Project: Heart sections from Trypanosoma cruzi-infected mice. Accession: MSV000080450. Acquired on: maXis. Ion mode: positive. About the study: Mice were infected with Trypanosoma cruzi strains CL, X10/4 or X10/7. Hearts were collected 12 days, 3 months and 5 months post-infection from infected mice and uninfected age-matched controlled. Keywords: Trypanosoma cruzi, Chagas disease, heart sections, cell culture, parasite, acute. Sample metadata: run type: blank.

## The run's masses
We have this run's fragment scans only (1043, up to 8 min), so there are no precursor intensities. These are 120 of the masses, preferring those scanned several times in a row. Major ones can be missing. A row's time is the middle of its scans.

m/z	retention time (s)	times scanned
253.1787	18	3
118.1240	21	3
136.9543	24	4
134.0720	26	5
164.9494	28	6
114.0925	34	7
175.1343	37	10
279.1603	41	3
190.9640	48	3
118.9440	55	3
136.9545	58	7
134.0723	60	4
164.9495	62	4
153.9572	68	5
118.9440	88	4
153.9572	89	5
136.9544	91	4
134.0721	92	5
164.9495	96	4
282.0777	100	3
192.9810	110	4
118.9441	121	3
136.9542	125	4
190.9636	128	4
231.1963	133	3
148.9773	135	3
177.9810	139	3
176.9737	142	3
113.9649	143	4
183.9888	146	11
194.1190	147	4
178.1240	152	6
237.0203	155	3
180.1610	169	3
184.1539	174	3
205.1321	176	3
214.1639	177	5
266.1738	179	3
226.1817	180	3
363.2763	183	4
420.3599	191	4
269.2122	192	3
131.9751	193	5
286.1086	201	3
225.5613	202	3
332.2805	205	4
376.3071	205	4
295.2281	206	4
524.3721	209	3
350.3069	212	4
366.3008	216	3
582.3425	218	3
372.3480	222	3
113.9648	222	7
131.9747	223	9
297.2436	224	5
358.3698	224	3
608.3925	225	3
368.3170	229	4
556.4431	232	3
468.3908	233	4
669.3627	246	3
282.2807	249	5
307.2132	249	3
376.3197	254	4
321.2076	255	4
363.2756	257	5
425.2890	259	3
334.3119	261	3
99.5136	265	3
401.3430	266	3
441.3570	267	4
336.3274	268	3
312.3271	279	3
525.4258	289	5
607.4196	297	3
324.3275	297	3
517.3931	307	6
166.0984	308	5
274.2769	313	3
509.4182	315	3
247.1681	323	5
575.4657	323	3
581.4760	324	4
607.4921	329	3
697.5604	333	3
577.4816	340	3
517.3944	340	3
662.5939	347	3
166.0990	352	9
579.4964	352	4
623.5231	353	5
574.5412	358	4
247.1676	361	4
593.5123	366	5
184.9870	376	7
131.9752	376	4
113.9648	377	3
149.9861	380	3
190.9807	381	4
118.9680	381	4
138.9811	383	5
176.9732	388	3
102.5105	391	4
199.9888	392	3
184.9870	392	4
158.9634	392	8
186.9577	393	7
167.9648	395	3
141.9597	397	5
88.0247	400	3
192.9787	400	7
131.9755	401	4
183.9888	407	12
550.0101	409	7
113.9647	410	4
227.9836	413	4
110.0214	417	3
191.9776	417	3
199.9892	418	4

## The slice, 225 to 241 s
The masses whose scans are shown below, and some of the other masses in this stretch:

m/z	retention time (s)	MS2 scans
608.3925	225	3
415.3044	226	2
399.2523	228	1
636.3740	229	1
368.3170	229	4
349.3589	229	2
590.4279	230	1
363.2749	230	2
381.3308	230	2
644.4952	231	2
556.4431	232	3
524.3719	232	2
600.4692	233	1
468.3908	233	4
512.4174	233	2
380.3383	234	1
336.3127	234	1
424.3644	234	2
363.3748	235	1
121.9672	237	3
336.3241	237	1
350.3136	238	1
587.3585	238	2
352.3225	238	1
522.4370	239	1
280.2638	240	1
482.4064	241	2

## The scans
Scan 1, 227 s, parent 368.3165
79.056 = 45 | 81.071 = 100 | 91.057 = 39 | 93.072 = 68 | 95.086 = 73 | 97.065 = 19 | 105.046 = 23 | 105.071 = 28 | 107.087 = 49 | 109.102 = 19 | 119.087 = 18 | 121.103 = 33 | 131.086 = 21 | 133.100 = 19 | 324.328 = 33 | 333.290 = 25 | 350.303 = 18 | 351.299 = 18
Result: Ion formula probably C22H42NO3+. Estimated probability 0.89.
Fragment ions: 81.071 = C6H9+; 95.086 = C7H11+; 97.065 = C6H9O+; 105.071 = C8H9+; 107.087 = C8H11+; 109.102 = C8H13+; 119.087 = C9H11+; 121.103 = C9H13+; 131.086 = C10H11+; 133.100 = C10H13+; 324.328 = C21H42NO+; 350.303 = C22H40NO2+

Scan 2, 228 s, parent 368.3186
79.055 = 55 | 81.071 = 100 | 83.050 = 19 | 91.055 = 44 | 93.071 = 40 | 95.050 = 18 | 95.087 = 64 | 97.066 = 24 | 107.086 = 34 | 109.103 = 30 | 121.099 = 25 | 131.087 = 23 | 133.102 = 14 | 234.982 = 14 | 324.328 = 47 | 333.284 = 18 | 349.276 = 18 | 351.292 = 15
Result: Ion formula probably C22H42NO3+. Estimated probability 0.61.
Fragment ions: 79.055 = C6H7+; 81.071 = C6H9+; 83.050 = C5H7O+; 91.055 = C7H7+; 93.071 = C7H9+; 95.050 = C6H7O+; 97.066 = C6H9O+; 107.086 = C8H11+; 109.103 = C8H13+; 131.087 = C10H11+; 133.102 = C10H13+; 324.328 = C21H42NO+; 351.292 = C22H39O3+

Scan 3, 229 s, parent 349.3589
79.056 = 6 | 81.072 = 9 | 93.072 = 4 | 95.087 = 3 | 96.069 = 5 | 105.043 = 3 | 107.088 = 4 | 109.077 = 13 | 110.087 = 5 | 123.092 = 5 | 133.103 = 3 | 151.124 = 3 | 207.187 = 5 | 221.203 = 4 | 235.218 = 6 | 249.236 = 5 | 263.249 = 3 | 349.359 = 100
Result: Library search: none. Formula candidates: C23H45N2+ 0.34. Fragments with one fitting formula: 151.124 C9H15N2+, 109.077 C6H9N2+, 95.087 C7H11+, 81.072 C6H9+, 79.056 C6H7+.

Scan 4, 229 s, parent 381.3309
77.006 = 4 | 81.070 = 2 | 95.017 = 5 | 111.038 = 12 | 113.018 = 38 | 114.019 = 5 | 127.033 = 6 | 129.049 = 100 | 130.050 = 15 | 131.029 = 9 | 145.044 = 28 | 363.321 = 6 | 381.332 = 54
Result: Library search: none. Formula candidates: C23H45N2S+ 0.08.

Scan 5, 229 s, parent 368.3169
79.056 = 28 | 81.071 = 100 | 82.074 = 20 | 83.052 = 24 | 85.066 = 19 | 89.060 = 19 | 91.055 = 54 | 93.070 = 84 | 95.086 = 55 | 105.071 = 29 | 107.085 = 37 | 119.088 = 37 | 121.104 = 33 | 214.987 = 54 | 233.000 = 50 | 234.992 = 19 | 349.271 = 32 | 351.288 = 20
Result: Ion formula probably C22H42NO3+. Estimated probability 0.81.
Fragment ions: 79.056 = C6H7+; 81.071 = C6H9+; 85.066 = C5H9O+; 91.055 = C7H7+; 93.070 = C7H9+; 95.086 = C7H11+; 105.071 = C8H9+; 107.085 = C8H11+; 351.288 = C22H39O3+

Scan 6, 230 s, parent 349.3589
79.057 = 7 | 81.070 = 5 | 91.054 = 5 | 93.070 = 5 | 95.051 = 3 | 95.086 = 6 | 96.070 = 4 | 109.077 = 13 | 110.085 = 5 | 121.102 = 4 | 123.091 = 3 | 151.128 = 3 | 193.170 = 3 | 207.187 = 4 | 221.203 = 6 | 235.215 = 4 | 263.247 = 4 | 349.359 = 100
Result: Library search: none. No formula scored well. Fragments with one fitting formula: 121.102 C9H13+, 109.077 C6H9N2+, 95.086 C7H11+, 91.054 C7H7+, 81.070 C6H9+. Often a marker: 91.054 (benzyl or tropylium); isomers are possible.

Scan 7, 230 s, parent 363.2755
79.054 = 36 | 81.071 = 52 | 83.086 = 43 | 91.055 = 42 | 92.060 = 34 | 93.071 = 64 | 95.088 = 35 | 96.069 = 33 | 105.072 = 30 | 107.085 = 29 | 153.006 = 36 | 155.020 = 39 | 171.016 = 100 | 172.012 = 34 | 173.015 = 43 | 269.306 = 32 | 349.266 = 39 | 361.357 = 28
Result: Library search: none. No formula scored well. Fragments with one fitting formula: 93.071 C7H9+, 91.055 C7H7+, 83.086 C6H11+, 81.071 C6H9+. Often a marker: 91.055 (benzyl or tropylium); isomers are possible.

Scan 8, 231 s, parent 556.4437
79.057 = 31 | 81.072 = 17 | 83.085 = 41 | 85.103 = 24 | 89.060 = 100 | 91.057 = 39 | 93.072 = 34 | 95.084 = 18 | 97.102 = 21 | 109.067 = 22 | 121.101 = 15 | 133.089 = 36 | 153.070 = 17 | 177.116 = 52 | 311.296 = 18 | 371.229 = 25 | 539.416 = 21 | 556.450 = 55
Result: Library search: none. No formula scored well. Neutral losses: NH3 to 539.416. Fragments with one fitting formula: 97.102 C7H13+, 89.060 C4H9O2+, 83.085 C6H11+. Often a marker: 89.060 (polyethylene glycol unit); isomers are possible.

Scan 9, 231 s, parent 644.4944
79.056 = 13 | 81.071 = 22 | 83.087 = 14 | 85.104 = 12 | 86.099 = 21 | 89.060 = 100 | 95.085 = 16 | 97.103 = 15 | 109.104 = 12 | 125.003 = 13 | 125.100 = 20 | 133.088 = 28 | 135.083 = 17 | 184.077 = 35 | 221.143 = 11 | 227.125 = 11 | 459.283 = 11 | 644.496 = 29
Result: Ion formula probably C32H70NO11+. Estimated probability 0.75.
Fragment ions: 81.071 = C6H9+; 83.087 = C6H11+; 89.060 = C4H9O2+; 95.085 = C7H11+; 184.077 = C12H10NO+; 459.283 = C20H43O11+; 644.496 = precursor

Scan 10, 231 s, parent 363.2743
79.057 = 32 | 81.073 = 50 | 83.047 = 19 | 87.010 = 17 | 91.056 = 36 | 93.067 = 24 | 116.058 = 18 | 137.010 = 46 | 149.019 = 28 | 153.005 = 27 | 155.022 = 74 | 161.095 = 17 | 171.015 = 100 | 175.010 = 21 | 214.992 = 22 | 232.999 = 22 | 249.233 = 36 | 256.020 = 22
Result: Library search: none. No formula scored well.

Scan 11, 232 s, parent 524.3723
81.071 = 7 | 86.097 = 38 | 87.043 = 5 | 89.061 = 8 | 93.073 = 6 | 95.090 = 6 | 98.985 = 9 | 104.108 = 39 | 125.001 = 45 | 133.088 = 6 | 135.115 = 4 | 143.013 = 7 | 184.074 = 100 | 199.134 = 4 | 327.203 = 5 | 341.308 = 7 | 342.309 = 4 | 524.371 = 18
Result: lysophosphatidylcholine; LPC 18:0; C26H54NO7P; [M+H]+.
Fragment ions: 81.071 = C6H9+; 86.097 = C5H12N+; 87.043 = C4H7O2+; 98.985 = H4O4P+; 104.108 = C5H14NO+; 125.001 = C2H6O4P+; 199.134 = C11H19O3+; 524.371 = precursor

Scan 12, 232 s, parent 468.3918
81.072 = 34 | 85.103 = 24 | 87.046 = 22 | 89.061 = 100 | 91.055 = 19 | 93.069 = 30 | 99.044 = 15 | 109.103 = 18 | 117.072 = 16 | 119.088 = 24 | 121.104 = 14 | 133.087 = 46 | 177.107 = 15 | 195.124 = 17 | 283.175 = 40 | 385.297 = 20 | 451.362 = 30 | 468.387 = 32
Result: Ion formula probably C24H54NO7+. The call may need more than this one scan.

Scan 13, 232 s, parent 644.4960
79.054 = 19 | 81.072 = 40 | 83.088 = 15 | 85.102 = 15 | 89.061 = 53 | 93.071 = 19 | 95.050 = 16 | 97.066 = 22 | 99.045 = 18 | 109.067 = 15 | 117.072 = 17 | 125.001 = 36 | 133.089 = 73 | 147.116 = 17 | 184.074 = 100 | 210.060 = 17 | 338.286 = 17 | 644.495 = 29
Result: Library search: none. No formula scored well. Fragments with one fitting formula: 93.071 C7H9+, 89.061 C4H9O2+, 85.102 C6H13+, 79.054 C6H7+. Often a marker: 89.061 (polyethylene glycol unit); isomers are possible.

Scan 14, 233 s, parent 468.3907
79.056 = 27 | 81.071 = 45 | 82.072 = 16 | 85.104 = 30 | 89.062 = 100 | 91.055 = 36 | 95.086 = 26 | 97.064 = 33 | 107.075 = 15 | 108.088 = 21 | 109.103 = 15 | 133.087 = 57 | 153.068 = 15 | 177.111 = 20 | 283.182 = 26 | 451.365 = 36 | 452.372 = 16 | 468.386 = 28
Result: Ion formula probably C24H54NO7+. The call may need more than this one scan. Some main peaks are unassigned, so the spectrum may be mixed.

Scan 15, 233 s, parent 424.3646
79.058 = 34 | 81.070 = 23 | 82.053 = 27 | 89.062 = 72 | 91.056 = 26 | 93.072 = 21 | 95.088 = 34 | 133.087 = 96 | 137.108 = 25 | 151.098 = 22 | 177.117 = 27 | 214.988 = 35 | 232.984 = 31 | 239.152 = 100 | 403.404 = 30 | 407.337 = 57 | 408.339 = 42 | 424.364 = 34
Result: Ion formula probably C22H50NO6+. Some main peaks are unassigned, so the spectrum may be mixed.

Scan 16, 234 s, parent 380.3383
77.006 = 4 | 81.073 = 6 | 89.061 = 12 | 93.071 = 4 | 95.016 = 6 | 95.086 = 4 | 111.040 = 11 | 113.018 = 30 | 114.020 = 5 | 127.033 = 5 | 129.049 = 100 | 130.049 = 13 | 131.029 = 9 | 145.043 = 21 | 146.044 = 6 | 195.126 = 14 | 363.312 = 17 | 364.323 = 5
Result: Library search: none. No formula scored well. Neutral losses: NH3 to 363.312. Fragments with one fitting formula: 89.061 C4H9O2+.

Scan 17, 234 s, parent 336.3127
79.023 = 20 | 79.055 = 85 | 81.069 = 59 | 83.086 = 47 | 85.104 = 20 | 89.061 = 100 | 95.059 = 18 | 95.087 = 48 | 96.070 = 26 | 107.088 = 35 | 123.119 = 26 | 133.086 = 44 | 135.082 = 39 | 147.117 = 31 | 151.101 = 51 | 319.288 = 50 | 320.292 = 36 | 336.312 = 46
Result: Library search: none. No formula scored well. Neutral losses: NH3 to 319.288. Fragments with one fitting formula: 95.087 C7H11+, 89.061 C4H9O2+, 83.086 C6H11+, 79.055 C6H7+. Often a marker: 89.061 (polyethylene glycol unit); isomers are possible.

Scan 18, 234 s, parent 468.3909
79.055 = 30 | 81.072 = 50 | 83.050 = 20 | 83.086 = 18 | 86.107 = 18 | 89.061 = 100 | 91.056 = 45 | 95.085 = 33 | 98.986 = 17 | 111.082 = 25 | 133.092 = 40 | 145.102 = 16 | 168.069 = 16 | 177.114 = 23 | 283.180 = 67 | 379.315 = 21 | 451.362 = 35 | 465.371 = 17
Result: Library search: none. No formula scored well. Neutral losses: NH3 to 451.362. Fragments with one fitting formula: 111.082 C7H11O+, 89.061 C4H9O2+, 83.086 C6H11+, 79.055 C6H7+. Often a marker: 89.061 (polyethylene glycol unit); isomers are possible.

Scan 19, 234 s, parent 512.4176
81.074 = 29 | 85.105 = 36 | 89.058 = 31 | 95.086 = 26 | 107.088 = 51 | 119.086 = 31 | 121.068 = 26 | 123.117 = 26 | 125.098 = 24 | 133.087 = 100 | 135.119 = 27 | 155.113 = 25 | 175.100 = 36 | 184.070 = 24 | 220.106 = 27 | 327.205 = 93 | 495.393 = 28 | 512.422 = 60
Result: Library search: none. No formula scored well. Neutral losses: NH3 to 495.393. Fragments with one fitting formula: 95.086 C7H11+, 89.058 C4H9O2+. Often a marker: 89.058 (polyethylene glycol unit); isomers are possible.

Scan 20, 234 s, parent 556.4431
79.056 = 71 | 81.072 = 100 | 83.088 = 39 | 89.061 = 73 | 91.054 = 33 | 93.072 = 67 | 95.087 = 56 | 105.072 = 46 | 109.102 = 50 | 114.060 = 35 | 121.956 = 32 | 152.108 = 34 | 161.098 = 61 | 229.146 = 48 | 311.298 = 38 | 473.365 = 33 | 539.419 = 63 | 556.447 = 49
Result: Ion formula probably C28H62NO9+. This scan alone may not settle the call.

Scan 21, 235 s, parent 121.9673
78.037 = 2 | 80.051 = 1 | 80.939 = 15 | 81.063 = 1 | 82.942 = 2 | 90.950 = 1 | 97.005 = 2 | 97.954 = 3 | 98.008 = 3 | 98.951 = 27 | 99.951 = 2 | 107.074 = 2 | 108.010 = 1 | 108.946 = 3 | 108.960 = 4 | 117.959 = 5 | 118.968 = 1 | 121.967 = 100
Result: Likely inorganic or metal-containing ion. This scan alone may not settle the call. Estimated probability 0.78.

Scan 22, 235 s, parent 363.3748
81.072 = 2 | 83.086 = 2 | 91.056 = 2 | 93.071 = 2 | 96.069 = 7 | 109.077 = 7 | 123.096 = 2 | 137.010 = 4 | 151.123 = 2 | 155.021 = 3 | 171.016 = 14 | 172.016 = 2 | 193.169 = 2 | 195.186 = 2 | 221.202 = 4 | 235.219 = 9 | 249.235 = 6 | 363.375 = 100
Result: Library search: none. No formula scored well. Fragments with one fitting formula: 109.077 C6H9N2+, 93.071 C7H9+, 83.086 C6H11+.

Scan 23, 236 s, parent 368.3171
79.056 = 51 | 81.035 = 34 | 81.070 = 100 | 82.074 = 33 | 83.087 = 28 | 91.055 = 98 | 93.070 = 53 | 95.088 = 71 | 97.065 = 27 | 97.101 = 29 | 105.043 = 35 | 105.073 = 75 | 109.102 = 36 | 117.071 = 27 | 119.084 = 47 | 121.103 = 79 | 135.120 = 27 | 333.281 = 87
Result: Ion formula probably C22H42NO3+. Estimated probability 0.58.
Fragment ions: 79.056 = C6H7+; 81.035 = C5H5O+; 81.070 = C6H9+; 83.087 = C6H11+; 91.055 = C7H7+; 93.070 = C7H9+; 97.065 = C6H9O+; 97.101 = C7H13+; 109.102 = C8H13+; 117.071 = C9H9+; 119.084 = C9H11+; 121.103 = C9H13+; 333.281 = C22H37O2+

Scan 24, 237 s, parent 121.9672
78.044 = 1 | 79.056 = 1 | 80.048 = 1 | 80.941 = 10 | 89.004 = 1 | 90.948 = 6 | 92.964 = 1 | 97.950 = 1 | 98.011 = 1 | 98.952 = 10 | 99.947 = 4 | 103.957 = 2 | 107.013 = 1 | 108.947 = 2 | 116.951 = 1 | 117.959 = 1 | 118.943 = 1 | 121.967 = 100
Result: Likely inorganic or metal-containing ion. Estimated probability 0.80.

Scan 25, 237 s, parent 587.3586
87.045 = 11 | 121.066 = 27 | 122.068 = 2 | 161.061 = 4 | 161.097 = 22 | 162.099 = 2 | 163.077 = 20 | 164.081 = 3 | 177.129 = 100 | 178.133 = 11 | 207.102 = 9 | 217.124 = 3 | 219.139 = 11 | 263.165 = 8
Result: [M+H]+ of C34H50O8; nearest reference Cc1cc(CCC(=O)OCCOCCOCCOC(=O)CCc2cc(C)c(O)c(C(C)(C)C)c2)cc(C(C)(C)C)c1O, or a close isomer.
Fragment ions: 87.045 = C4H7O2+; 121.066 = C8H9O+; 161.097 = C11H13O+; 163.077 = C10H11O2+; 177.129 = C12H17O+; 219.139 = C14H19O2+

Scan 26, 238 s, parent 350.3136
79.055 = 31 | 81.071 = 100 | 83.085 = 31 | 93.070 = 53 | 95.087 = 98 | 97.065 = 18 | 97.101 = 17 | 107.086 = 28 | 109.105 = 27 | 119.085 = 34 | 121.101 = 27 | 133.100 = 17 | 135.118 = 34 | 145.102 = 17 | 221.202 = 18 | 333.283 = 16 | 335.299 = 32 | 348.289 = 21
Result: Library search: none. No formula scored well. Fragments with one fitting formula: 145.102 C11H13+, 135.118 C10H15+, 121.101 C9H13+, 107.086 C8H11+, 97.101 C7H13+, 95.087 C7H11+, 83.085 C6H11+, 81.071 C6H9+, 79.055 C6H7+.

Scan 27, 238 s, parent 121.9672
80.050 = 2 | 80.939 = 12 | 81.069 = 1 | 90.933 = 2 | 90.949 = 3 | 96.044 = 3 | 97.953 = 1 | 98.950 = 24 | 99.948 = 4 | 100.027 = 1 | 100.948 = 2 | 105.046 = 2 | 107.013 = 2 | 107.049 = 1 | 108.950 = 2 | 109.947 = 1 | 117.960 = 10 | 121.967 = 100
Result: Likely inorganic or metal-containing ion. Estimated probability 0.80.

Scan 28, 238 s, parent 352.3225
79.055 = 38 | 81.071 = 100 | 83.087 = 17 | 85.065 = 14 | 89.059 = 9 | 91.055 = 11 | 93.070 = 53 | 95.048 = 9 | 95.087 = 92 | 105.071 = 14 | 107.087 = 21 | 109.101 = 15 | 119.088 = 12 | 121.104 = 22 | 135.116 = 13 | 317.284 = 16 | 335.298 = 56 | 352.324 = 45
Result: Ion formula probably C22H42NO2+. Estimated probability 0.81.
Fragment ions: 79.055 = C6H7+; 81.071 = C6H9+; 85.065 = C5H9O+; 91.055 = C7H7+; 93.070 = C7H9+; 95.048 = C6H7O+; 95.087 = C7H11+; 105.071 = C8H9+; 107.087 = C8H11+; 109.101 = C8H13+; 135.116 = C10H15+; 317.284 = C22H37O+; 335.298 = C22H39O2+; 352.324 = precursor

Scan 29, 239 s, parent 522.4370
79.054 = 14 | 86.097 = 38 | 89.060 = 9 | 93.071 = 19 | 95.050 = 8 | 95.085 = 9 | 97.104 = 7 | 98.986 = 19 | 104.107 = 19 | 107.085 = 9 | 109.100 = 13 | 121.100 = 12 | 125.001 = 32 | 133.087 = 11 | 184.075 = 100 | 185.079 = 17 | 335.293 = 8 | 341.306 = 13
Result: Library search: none. No formula scored well. Fragments with one fitting formula: 104.107 C5H14NO+, 93.071 C7H9+, 89.060 C4H9O2+, 86.097 C5H12N+. Often a marker: 104.107 (choline); isomers are possible.

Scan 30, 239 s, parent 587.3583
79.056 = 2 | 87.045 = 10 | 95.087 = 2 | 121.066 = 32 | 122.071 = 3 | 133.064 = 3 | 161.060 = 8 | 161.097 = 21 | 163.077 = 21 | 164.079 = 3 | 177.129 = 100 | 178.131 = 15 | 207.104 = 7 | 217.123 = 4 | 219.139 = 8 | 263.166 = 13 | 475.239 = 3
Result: C34H50O8, [M+H]+: Cc1cc(CCC(=O)OCCOCCOCCOC(=O)CCc2cc(C)c(O)c(C(C)(C)C)c2)cc(C(C)(C)C)c1O or an isomer (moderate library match).
Fragment ions: 87.045 = C4H7O2+; 121.066 = C8H9O+; 161.097 = C11H13O+; 163.077 = C10H11O2+; 177.129 = C12H17O+; 219.139 = C14H19O2+

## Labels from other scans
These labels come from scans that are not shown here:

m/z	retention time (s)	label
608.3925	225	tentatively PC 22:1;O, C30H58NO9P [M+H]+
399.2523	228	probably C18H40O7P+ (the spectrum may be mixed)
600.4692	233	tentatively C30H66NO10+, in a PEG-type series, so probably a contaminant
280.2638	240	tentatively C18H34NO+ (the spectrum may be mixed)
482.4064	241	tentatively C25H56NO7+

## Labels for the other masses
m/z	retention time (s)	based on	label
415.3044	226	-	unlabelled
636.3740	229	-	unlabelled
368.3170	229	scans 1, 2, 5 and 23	tentatively C22H42NO3+
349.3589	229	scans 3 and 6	unlabelled
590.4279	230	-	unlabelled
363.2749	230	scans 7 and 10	unlabelled
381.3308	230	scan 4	unlabelled
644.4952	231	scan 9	tentatively C32H70NO11+, in a PEG-type series, so probably a contaminant
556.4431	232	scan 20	tentatively C28H62NO9+, in a PEG-type series, so probably a contaminant
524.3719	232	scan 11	LPC 18:0, C26H54NO7P [M+H]+
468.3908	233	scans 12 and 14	tentatively C24H54NO7+, in a PEG-type series, so probably a contaminant
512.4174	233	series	likely a PEG-type polymer or detergent, one of a series 44.026 Da apart in neutral mass
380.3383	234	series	likely a PEG-type polymer or detergent, one of a series 44.026 Da apart in neutral mass
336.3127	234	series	likely a PEG-type polymer or detergent, one of a series 44.026 Da apart in neutral mass
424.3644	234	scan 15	tentatively C22H50NO6+ (the spectrum may be mixed), in a PEG-type series, so probably a contaminant
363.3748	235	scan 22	unlabelled
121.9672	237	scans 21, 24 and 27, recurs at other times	probably an inorganic or metal-containing ion (perhaps background, or a peak's tail)
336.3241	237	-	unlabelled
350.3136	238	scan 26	unlabelled
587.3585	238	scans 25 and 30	tentatively Cc1cc(CCC(=O)OCCOCCOCCOC(=O)CCc2cc(C)c(O)c(C(C)(C)C)c2)cc(C(C)(C)C)c1O or an isomer, C34H50O8 [M+H]+, usually a lab contaminant
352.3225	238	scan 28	tentatively C22H42NO2+
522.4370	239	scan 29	unlabelled